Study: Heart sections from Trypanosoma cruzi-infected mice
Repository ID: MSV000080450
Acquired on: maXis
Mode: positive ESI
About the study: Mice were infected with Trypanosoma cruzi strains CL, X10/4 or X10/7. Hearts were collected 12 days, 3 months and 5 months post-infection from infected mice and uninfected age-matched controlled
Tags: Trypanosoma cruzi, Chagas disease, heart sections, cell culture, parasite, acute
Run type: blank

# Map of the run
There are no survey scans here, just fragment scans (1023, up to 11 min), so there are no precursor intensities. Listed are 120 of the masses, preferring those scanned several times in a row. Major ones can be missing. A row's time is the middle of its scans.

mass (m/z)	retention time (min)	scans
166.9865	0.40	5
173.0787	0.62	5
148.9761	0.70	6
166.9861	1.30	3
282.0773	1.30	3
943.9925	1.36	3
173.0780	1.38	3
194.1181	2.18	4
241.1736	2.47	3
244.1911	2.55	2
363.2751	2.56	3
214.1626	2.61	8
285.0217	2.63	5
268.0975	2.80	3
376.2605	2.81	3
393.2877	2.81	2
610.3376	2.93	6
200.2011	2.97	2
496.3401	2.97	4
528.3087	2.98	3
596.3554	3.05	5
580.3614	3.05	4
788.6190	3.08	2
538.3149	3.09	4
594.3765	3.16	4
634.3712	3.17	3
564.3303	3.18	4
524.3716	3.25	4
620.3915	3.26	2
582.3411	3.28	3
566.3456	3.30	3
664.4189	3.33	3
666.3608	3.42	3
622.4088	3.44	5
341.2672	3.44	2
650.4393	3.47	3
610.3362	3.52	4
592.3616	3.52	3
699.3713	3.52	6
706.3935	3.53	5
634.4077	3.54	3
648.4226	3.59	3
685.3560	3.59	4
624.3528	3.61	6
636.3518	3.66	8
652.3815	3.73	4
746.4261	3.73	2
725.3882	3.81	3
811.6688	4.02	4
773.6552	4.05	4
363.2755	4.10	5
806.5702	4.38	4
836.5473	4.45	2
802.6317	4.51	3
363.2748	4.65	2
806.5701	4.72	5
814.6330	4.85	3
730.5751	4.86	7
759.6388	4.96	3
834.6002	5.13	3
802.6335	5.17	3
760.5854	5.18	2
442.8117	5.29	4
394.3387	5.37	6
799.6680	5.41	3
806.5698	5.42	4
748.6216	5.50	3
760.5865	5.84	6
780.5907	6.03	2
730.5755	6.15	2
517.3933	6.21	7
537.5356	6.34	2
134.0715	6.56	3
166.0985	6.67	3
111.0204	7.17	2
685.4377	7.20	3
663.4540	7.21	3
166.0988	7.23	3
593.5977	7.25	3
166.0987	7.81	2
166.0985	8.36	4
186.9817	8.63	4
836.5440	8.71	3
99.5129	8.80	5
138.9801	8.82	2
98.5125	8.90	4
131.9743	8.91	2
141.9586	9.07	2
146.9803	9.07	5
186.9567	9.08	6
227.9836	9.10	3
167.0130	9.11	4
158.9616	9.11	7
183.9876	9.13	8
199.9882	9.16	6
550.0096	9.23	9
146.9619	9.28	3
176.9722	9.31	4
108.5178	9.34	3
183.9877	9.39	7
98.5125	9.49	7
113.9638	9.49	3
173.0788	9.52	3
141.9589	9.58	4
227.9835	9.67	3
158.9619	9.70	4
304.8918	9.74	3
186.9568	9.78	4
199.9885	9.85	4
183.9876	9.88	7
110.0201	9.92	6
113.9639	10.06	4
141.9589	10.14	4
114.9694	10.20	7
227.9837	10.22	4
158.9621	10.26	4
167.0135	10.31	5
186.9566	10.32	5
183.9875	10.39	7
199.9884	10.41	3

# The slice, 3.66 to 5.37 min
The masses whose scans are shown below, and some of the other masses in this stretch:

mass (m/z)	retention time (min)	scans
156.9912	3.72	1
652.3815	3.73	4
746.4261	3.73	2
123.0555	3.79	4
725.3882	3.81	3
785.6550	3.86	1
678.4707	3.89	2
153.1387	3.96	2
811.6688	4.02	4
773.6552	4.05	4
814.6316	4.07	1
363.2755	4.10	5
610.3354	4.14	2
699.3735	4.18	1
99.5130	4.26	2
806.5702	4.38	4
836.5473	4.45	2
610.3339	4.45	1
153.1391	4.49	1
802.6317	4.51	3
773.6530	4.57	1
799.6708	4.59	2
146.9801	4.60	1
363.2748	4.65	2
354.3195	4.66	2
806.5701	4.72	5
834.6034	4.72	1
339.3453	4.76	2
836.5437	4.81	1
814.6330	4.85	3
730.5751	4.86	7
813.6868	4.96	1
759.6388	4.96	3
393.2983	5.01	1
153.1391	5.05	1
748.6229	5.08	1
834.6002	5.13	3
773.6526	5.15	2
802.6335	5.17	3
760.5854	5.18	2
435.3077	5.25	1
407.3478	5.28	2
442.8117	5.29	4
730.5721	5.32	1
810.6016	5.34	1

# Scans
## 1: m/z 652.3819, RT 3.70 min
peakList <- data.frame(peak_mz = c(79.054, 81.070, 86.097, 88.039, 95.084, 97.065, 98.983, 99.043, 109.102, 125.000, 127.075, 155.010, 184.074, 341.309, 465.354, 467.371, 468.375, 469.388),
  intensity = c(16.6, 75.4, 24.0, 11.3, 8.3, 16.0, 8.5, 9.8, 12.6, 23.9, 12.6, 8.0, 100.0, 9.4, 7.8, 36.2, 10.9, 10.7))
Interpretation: Probably PS 25:1;O, C31H58NO11P, as [M+H]+.
Fragment ions:
- 79.054 = C6H7+
- 81.070 = C6H9+
- 86.097 = C5H12N+
- 88.039 = C3H6NO2+
- 95.084 = C7H11+
- 97.065 = C6H9O+
- 98.983 = H4O4P+
- 99.043 = C5H7O2+
- 109.102 = C8H13+
- 125.000 = C2H6O4P+
- 127.075 = C7H11O2+
- 155.010 = C3H8O5P+
- 465.354 = C28H49O5+
- 467.371 = C28H51O5+
- 469.388 = C28H53O5+

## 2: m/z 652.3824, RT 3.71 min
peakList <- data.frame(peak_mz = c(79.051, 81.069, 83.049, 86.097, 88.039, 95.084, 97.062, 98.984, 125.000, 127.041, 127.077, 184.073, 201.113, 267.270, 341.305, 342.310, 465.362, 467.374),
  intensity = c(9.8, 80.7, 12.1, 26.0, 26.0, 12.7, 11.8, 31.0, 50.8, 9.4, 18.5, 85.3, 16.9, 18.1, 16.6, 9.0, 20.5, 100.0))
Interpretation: Probably PS 25:1;O, C31H58NO11P, as [M+H]+.
Fragment ions:
- 81.069 = C6H9+
- 83.049 = C5H7O+
- 86.097 = C5H12N+
- 88.039 = C3H6NO2+
- 95.084 = C7H11+
- 98.984 = H4O4P+
- 125.000 = C2H6O4P+
- 127.077 = C7H11O2+
- 184.073 = C5H15NO4P+
- 201.113 = C10H17O4+
- 267.270 = C18H35O+
- 341.305 = C21H41O3+
- 465.362 = C28H49O5+
- 467.374 = C28H51O5+

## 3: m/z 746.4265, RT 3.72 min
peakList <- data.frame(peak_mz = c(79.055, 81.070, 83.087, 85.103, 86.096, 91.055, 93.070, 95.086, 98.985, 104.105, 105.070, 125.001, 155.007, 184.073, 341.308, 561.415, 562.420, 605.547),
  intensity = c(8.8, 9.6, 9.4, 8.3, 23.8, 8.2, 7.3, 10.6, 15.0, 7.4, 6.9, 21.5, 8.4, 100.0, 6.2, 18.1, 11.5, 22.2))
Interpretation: By mass alone: 105.070 C8H9+, 104.105 C5H14NO+, 95.086 C7H11+, 91.055 C7H7+, 86.096 C5H12N+, 83.087 C6H11+, 79.055 C6H7+.

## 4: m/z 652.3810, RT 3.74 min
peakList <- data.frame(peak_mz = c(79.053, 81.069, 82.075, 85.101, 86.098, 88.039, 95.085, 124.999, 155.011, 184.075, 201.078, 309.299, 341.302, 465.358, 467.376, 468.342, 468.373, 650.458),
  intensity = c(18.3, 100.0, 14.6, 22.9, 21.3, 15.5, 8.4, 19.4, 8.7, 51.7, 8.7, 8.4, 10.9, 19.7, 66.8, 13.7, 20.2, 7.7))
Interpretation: Probably PS 25:1;O, C31H58NO11P, as [M+H]+. A better scan would help confirm this.
Fragment ions:
- 79.053 = C6H7+
- 81.069 = C6H9+
- 85.101 = C6H13+
- 86.098 = C5H12N+
- 88.039 = C3H6NO2+
- 95.085 = C7H11+
- 124.999 = C2H6O4P+
- 184.075 = C12H10NO+
- 341.302 = C21H41O3+
- 465.358 = C28H49O5+
- 467.376 = C28H51O5+

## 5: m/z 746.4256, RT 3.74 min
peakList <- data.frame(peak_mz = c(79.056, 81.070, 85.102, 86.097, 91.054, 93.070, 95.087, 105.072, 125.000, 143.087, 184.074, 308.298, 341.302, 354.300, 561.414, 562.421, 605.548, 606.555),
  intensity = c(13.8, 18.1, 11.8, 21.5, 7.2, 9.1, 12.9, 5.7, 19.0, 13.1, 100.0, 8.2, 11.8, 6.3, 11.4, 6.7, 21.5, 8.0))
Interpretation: By mass alone: 95.087 C7H11+, 93.070 C7H9+, 86.097 C5H12N+, 85.102 C6H13+, 81.070 C6H9+, 79.056 C6H7+.

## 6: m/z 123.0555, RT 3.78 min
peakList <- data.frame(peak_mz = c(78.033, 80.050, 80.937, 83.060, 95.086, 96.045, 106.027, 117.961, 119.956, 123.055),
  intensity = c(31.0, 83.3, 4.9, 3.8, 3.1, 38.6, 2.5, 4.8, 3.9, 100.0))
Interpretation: [M+H]+ of C6H6N2O, probably Nicotinamide, NC(=O)c1cccnc1. Class: Pyridines and derivatives.
Ranked candidates for C6H6N2O [M+H]+:
- 0.89 Nicotinamide, NC(=O)c1cccnc1
- 0.11 not listed
Fragment ions:
- 78.033 = C5H4N+ loss of CH3NO
- 80.050 = C5H6N+ loss of HNCO
- 96.045 = C5H6NO+ loss of HCN
- 123.055 = C6H7N2O+ precursor

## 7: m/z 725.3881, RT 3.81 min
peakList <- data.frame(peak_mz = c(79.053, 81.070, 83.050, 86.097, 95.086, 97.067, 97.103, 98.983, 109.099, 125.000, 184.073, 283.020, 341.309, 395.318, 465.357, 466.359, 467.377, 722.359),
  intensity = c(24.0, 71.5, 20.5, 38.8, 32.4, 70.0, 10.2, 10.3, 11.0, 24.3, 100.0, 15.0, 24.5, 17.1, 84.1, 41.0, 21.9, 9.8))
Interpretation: By mass alone: 86.097 C5H12N+.

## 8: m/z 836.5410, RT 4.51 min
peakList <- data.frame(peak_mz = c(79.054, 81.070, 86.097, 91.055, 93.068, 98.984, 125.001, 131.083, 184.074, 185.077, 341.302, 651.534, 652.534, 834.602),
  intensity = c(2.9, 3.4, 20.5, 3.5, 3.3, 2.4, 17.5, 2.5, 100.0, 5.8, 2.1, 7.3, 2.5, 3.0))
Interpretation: Ion C46H79NO10P+, likely [M+H]+ of C46H78NO10P; structure open. Class: Glycerophospholipids. A better scan would help confirm this.
Fragment ions:
- 86.097 = C5H12N+
- 125.001 = C2H6O4P+

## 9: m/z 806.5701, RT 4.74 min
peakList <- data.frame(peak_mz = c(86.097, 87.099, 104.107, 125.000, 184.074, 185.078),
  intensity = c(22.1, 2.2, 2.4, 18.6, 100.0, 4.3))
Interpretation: Lipid: PC 38:6 (C46H80NO8P, [M+H]+).
Fragment ions:
- 86.097 = C5H12N+
- 125.000 = C2H6O4P+
- 184.074 = C5H15NO4P+

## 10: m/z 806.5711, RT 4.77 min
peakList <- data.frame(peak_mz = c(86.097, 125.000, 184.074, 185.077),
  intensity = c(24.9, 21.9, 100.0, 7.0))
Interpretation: Fragments are those of a phosphatidylcholine. Mass fits PC 38:6, C46H80NO8P, as [M+H]+.
Fragment ions:
- 86.097 = C5H12N+
- 125.000 = C2H6O4P+
- 184.074 = C5H15NO4P+

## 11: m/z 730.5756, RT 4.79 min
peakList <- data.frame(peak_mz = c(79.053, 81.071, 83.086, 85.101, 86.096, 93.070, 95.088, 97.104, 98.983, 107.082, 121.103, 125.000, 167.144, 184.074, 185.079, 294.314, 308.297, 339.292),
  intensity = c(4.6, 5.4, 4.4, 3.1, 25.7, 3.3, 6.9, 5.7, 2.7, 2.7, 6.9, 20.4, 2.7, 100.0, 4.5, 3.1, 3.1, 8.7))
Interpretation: Ion formula C41H81NO7P+; adduct and structure open. Class: Glycerophospholipids.
Fragment ions:
- 79.053 = C6H7+
- 81.071 = C6H9+
- 83.086 = C6H11+
- 86.096 = C5H12N+
- 125.000 = C2H6O4P+
- 339.292 = C21H39O3+

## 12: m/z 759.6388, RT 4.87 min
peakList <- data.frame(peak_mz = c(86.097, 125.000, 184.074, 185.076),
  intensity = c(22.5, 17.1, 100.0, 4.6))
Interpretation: sphingomyelin; SM 38:1;O2; C43H87N2O6P; [M+H]+.
Fragment ions:
- 86.097 = C5H12N+
- 125.000 = C2H6O4P+
- 184.074 = C5H15NO4P+

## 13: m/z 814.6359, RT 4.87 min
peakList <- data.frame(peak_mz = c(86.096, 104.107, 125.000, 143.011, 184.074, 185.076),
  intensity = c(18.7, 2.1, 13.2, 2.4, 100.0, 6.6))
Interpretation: Fragments are those of a phosphatidylcholine. Mass fits PC 38:2, C46H88NO8P, as [M+H]+.
Fragment ions:
- 86.096 = C5H12N+
- 125.000 = C2H6O4P+
- 184.074 = C5H15NO4P+

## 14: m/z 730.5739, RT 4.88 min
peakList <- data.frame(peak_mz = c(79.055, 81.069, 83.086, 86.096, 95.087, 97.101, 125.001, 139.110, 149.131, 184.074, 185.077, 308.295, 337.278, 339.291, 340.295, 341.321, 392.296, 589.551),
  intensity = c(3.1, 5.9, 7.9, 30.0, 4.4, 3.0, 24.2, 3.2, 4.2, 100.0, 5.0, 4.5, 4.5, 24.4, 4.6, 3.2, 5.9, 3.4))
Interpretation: Ion formula C41H81NO7P+; adduct and structure open. Class: Glycerophospholipids.
Fragment ions:
- 81.069 = C6H9+
- 83.086 = C6H11+
- 86.096 = C5H12N+
- 95.087 = C7H11+
- 125.001 = C2H6O4P+
- 149.131 = C11H17+
- 308.295 = C20H38NO+
- 339.291 = C21H39O3+

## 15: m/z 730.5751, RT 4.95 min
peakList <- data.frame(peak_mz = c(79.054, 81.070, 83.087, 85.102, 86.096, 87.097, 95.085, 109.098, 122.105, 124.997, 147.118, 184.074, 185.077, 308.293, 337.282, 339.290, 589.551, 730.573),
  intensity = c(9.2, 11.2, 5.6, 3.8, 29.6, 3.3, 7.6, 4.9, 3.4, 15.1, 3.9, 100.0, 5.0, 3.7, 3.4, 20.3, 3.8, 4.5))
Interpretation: Ion formula C41H81NO7P+; adduct and structure open. Class: Glycerophospholipids.
Fragment ions:
- 79.054 = C6H7+
- 81.070 = C6H9+
- 83.087 = C6H11+
- 86.096 = C5H12N+
- 95.085 = C7H11+
- 339.290 = C21H39O3+
- 730.573 = C41H81NO7P+ precursor

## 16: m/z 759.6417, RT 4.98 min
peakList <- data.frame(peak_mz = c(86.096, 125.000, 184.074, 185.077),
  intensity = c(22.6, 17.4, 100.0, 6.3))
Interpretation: [M+H]+ of SM 38:1;O2, C43H87N2O6P (rule-based lipid annotation). Sum composition; the individual chains are not resolved.
Fragment ions:
- 86.096 = C5H12N+
- 125.000 = C2H6O4P+
- 184.074 = C5H15NO4P+

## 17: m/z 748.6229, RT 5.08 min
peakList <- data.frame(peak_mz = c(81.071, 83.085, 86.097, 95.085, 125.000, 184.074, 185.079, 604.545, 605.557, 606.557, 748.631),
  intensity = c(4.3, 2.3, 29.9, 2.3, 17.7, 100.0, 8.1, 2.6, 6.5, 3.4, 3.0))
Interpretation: Lipid: PC O-34:0 (C42H86NO7P, [M+H]+).
Fragment ions:
- 81.071 = C6H9+
- 86.097 = C5H12N+
- 125.000 = C2H6O4P+
- 184.074 = C5H15NO4P+
- 605.557 = C36H78O4P+

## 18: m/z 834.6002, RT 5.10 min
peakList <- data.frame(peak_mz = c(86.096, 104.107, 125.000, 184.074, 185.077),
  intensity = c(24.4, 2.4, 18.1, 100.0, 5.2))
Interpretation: Level 3: PC 40:6 | C48H84NO8P | [M+H]+.
Fragment ions:
- 86.096 = C5H12N+
- 125.000 = C2H6O4P+
- 184.074 = C5H15NO4P+

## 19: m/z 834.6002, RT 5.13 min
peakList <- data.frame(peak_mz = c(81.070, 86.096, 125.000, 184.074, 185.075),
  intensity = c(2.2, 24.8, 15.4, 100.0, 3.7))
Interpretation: Level 3: PC 40:6 | C48H84NO8P | [M+H]+. Only the total of carbons and double bonds is known.
Fragment ions:
- 86.096 = C5H12N+
- 125.000 = C2H6O4P+

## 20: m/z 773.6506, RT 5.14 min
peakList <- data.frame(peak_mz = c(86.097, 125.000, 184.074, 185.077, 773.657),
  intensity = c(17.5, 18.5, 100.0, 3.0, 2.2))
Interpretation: Fragments are those of a sphingomyelin. Mass fits SM 39:1;O2, C44H89N2O6P, as [M+H]+.
Fragment ions:
- 86.097 = C5H12N+
- 125.000 = C2H6O4P+
- 773.657 = C44H90N2O6P+ precursor

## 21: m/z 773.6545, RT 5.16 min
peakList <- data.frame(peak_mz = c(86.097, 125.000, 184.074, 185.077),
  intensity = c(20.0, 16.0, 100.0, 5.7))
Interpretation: SM 39:1;O2, C44H89N2O6P, [M+H]+; sphingomyelin by its class-specific fragments. Sum composition; the individual chains are not resolved.
Fragment ions:
- 86.097 = C5H12N+
- 125.000 = C2H6O4P+
- 184.074 = C5H15NO4P+

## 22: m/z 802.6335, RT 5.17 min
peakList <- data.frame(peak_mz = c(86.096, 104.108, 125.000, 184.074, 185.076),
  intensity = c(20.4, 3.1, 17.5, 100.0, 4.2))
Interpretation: [M+H]+ of PC 37:1, C45H88NO8P (rule-based lipid annotation).
Fragment ions:
- 86.096 = C5H12N+
- 125.000 = C2H6O4P+
- 184.074 = C5H15NO4P+

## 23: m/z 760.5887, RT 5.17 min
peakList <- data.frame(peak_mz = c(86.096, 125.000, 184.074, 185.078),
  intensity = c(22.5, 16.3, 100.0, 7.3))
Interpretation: PC 34:1, C42H82NO8P, [M+H]+; phosphatidylcholine by its class-specific fragments.
Fragment ions:
- 86.096 = C5H12N+
- 125.000 = C2H6O4P+
- 184.074 = C5H15NO4P+

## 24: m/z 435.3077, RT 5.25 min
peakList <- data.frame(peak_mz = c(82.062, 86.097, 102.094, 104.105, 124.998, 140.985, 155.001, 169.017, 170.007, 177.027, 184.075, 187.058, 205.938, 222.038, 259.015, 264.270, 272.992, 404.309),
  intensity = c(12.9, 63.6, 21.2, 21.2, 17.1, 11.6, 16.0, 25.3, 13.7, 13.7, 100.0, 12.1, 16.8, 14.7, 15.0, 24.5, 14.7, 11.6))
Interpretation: By mass alone: 86.097 C5H12N+.

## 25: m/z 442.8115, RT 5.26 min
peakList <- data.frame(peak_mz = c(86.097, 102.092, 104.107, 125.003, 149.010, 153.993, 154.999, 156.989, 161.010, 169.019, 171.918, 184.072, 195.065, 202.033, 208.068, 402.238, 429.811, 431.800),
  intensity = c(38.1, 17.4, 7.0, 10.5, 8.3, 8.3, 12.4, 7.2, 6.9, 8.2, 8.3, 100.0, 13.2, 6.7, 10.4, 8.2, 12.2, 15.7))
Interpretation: By mass alone: 104.107 C5H14NO+, 86.097 C5H12N+.

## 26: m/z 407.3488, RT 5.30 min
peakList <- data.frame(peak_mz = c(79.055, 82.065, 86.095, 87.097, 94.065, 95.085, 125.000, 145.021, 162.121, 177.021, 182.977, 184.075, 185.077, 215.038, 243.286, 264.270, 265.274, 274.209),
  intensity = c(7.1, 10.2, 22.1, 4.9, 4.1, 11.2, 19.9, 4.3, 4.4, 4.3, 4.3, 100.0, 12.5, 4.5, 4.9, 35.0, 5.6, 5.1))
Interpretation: By mass alone: 86.095 C5H12N+, 79.055 C6H7+.

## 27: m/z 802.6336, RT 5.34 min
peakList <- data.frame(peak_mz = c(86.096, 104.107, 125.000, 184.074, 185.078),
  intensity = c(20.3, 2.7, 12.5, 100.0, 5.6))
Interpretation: [M+H]+ of PC 37:1, C45H88NO8P (rule-based lipid annotation). Sum composition; the individual chains are not resolved.
Fragment ions:
- 86.096 = C5H12N+
- 125.000 = C2H6O4P+

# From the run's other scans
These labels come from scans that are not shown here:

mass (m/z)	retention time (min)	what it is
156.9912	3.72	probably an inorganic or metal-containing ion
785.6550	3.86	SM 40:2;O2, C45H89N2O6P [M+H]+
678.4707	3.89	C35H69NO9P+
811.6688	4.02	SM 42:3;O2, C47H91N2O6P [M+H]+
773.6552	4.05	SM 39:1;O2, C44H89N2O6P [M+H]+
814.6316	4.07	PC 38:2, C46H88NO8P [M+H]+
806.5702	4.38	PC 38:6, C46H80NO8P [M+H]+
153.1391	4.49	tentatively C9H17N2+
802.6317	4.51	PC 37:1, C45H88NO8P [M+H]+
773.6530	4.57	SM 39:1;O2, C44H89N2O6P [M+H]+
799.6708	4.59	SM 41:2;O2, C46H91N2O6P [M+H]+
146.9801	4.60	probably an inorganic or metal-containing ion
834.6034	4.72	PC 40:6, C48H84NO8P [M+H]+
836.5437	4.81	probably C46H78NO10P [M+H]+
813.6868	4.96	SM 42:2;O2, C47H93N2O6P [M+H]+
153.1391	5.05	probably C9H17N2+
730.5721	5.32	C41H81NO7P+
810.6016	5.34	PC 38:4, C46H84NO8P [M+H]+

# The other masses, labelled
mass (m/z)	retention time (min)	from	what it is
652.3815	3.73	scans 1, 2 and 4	likely PS 25:1;O, C31H58NO11P [M+H]+
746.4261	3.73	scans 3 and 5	unknown
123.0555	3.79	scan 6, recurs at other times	likely Nicotinamide, C6H6N2O [M+H]+ (perhaps background, or a peak's tail)
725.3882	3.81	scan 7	unknown
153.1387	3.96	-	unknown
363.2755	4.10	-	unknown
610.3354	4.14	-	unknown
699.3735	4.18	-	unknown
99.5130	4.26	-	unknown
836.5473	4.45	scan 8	probably C46H78NO10P [M+H]+
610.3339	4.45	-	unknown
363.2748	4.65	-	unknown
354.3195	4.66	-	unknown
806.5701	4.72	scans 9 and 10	PC 38:6, C46H80NO8P [M+H]+
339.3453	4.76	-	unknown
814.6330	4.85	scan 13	PC 38:2, C46H88NO8P [M+H]+
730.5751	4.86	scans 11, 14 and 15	C41H81NO7P+
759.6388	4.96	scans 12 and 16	SM 38:1;O2, C43H87N2O6P [M+H]+
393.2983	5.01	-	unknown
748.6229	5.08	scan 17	PC O-34:0, C42H86NO7P [M+H]+
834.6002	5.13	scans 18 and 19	PC 40:6, C48H84NO8P [M+H]+
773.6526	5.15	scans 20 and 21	SM 39:1;O2, C44H89N2O6P [M+H]+
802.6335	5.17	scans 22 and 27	PC 37:1, C45H88NO8P [M+H]+
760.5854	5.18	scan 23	PC 34:1, C42H82NO8P [M+H]+
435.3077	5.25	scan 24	unknown
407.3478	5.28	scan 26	unknown
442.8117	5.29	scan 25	unknown